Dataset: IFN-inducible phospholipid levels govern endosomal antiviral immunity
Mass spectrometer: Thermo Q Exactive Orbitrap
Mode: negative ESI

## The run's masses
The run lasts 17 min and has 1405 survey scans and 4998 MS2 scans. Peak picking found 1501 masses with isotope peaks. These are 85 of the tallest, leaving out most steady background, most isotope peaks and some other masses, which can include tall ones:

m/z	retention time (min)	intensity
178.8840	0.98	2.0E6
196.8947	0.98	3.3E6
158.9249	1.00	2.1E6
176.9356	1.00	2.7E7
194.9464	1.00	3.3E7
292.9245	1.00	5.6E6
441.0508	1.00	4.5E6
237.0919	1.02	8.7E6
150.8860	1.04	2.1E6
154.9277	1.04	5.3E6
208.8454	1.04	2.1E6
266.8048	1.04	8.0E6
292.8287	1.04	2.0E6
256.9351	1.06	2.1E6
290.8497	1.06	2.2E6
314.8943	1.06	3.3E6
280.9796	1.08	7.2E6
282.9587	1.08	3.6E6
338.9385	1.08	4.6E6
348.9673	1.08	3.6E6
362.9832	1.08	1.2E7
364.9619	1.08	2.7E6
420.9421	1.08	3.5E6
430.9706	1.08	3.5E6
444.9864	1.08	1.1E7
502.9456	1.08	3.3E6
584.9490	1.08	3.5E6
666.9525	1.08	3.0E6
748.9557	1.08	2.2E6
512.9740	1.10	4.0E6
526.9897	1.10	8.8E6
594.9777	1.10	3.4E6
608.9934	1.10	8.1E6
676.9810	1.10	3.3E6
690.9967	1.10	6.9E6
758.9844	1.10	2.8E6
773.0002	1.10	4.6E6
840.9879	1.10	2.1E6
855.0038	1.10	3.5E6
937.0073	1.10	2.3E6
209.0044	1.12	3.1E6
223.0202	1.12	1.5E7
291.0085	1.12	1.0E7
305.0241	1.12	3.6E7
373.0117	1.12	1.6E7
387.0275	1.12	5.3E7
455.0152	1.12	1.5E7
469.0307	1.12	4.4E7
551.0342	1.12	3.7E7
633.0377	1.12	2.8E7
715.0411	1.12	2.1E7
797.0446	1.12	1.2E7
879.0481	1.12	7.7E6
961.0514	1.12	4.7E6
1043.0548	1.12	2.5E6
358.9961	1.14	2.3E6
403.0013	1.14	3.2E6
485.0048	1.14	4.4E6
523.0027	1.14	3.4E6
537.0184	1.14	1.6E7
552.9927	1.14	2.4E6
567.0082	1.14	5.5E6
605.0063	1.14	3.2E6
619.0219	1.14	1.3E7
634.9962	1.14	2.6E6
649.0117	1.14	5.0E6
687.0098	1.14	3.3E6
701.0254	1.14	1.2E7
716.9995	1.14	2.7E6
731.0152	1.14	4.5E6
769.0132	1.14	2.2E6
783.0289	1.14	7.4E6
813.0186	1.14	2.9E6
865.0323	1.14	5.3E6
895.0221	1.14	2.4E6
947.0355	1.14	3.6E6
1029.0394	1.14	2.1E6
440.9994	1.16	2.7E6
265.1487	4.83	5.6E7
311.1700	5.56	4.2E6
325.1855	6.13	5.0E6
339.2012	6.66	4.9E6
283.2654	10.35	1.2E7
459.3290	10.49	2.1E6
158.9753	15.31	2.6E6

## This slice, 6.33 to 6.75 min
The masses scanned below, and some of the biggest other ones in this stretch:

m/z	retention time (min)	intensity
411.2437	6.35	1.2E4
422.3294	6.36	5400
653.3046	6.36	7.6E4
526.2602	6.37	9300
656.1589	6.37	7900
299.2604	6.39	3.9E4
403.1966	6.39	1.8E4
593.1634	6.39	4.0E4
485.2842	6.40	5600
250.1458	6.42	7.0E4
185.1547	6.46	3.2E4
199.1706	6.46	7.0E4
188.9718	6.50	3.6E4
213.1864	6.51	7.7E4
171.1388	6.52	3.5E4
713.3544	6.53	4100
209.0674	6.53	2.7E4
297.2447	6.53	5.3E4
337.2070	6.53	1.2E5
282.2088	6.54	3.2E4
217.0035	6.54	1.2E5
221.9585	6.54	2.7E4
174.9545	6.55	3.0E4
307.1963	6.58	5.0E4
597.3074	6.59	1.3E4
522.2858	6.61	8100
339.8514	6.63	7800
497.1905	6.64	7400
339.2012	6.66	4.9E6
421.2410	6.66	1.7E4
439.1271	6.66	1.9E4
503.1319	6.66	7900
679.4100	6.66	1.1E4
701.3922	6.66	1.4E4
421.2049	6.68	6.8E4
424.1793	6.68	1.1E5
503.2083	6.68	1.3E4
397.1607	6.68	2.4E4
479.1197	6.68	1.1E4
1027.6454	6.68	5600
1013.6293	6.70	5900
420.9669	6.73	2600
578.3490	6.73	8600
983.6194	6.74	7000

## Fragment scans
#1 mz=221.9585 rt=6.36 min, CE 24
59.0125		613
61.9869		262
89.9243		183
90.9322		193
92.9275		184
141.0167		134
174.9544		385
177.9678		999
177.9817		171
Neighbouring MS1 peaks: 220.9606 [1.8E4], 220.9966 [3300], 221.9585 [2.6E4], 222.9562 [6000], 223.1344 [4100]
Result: Reads as inorganic or metal-containing ion. (p = 0.80)

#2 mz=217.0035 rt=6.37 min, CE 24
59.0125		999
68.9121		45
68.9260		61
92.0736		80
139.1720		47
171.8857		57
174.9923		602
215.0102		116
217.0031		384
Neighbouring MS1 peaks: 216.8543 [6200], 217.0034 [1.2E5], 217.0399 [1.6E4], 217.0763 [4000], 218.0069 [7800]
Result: Ranked ion formulas (unconfirmed): C4H11O6P2-, score 0.58. Top candidate: [M-H]- of C4H12O6P2. If C4H11O6P2-: assigned ions: 174.9923 C2H9O5P2-, 59.0125 C2H3O2-. Mass differences fit C2H2O to 174.9923.

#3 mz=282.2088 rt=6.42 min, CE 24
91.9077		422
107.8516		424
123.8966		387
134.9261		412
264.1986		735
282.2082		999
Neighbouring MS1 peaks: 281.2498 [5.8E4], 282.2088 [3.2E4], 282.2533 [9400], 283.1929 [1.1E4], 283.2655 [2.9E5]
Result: Ion formula probably C16H28NO3-. A better scan would help confirm this.

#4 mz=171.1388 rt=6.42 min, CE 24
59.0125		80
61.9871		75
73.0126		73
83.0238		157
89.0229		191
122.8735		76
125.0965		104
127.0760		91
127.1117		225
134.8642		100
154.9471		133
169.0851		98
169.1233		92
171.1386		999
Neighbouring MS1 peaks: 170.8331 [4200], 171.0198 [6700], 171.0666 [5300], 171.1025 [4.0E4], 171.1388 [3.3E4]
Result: Ion formula probably C10H19O2-. A better scan would help confirm this. The spectrum may be mixed.

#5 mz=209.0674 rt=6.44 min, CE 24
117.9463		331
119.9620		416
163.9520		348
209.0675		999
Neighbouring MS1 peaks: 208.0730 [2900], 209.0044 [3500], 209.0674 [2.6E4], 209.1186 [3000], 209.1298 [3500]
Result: Reads as inorganic or metal-containing ion. A better scan would help confirm this. (p = 0.78)

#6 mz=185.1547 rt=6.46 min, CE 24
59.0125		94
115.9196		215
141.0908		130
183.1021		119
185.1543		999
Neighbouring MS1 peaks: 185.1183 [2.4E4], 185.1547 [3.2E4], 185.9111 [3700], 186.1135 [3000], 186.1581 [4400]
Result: Ion formula probably C11H21O2-. A better scan would help confirm this. The spectrum may be mixed.

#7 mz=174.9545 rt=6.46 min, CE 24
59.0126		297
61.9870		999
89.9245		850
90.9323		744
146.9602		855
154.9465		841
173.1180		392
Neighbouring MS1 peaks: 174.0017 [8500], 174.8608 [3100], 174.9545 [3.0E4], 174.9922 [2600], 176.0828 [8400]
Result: Reads as inorganic or metal-containing ion. (p = 0.80)

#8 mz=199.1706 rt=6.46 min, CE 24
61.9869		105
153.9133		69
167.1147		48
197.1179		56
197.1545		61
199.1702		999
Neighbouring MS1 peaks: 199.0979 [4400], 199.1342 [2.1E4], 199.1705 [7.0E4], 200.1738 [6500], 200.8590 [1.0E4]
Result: Ion formula probably C12H23O2-.

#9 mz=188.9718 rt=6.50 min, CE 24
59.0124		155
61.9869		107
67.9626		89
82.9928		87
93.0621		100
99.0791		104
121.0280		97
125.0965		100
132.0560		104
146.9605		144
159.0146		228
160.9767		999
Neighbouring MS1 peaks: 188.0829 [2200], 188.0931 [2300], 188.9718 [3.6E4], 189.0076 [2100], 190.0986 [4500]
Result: Mass differences fit CO to 160.9767, C2H2O to 146.9605.

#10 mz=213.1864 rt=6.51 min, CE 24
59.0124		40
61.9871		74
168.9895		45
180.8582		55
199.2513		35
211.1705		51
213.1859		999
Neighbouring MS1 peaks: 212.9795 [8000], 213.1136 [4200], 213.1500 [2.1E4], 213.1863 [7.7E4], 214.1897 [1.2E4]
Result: Ion formula probably C13H25O2-. A better scan would help confirm this.

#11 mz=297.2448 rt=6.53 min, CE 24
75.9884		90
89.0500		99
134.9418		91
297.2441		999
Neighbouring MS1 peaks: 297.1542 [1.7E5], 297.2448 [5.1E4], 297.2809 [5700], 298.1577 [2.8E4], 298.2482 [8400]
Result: Ion formula probably C18H33O3-. A better scan would help confirm this. The spectrum may be mixed.

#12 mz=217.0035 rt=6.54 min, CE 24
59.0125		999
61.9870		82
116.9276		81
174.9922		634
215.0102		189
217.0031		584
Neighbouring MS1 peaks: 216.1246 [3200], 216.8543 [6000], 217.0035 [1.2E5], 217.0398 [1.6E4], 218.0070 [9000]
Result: Ranked ion formulas (unconfirmed): C5H5N4O4S-, score 0.77. Top candidate: [M-H]- of C5H6N4O4S. Mass differences fit C2H2O to 174.9922.

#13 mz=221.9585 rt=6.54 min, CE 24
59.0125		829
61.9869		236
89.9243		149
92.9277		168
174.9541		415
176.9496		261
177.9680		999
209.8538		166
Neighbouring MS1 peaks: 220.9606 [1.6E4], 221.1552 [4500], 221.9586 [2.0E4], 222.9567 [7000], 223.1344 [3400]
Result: Reads as inorganic or metal-containing ion. (p = 0.80)

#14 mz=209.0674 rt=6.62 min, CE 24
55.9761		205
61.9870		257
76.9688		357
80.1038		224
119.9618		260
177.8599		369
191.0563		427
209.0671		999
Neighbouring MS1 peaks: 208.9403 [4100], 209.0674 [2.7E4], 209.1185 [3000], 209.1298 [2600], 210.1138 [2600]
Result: Reads as inorganic or metal-containing ion. A better scan would help confirm this. (p = 0.78)

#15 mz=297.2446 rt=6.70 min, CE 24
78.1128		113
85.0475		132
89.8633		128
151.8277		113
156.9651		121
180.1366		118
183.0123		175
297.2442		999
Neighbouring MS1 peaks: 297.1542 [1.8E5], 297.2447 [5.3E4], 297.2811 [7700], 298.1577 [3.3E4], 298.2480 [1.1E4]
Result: Ion formula probably C18H33O3-. A better scan would help confirm this. The spectrum may be mixed.

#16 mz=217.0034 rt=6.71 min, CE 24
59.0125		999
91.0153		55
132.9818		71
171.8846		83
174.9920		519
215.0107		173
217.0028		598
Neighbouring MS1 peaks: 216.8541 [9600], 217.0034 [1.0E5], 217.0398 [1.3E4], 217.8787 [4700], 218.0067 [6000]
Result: Ranked ion formulas (unconfirmed): C5H5N4O4S-, score 0.85. Top candidate: [M-H]- of C5H6N4O4S. Mass differences fit C2H2O to 174.9920.

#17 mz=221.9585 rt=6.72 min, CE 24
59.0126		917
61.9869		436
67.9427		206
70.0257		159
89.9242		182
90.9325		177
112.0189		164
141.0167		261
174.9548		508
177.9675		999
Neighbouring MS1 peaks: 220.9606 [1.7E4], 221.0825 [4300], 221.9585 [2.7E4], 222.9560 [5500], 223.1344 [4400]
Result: Reads as inorganic or metal-containing ion. (p = 0.80)

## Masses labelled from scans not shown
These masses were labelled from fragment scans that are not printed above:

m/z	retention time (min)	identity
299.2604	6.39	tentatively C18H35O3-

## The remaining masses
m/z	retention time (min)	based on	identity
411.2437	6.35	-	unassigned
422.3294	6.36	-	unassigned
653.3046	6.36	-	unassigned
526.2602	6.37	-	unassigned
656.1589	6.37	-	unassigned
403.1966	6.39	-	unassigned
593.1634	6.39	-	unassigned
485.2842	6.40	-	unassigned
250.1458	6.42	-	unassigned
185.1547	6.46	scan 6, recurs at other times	tentatively C11H21O2- (the spectrum may be mixed) (perhaps background, or a peak's tail)
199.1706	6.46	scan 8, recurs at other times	tentatively C12H23O2- (perhaps background, or a peak's tail)
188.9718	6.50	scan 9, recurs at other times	unassigned (perhaps background, or a peak's tail)
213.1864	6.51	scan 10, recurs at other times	tentatively C13H25O2- (perhaps background, or a peak's tail)
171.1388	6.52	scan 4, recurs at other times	tentatively C10H19O2- (the spectrum may be mixed) (perhaps background, or a peak's tail)
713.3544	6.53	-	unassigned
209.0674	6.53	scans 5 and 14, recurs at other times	probably an inorganic or metal-containing ion (perhaps background, or a peak's tail)
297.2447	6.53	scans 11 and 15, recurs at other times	tentatively C18H33O3- (the spectrum may be mixed) (perhaps background, or a peak's tail)
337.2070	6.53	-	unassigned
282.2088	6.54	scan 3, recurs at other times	tentatively C16H28NO3- (perhaps background, or a peak's tail)
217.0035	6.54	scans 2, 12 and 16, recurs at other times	unassigned (perhaps background, or a peak's tail)
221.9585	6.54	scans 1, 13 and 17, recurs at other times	probably an inorganic or metal-containing ion (perhaps background, or a peak's tail)
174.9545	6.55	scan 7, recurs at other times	probably an inorganic or metal-containing ion (perhaps background, or a peak's tail)
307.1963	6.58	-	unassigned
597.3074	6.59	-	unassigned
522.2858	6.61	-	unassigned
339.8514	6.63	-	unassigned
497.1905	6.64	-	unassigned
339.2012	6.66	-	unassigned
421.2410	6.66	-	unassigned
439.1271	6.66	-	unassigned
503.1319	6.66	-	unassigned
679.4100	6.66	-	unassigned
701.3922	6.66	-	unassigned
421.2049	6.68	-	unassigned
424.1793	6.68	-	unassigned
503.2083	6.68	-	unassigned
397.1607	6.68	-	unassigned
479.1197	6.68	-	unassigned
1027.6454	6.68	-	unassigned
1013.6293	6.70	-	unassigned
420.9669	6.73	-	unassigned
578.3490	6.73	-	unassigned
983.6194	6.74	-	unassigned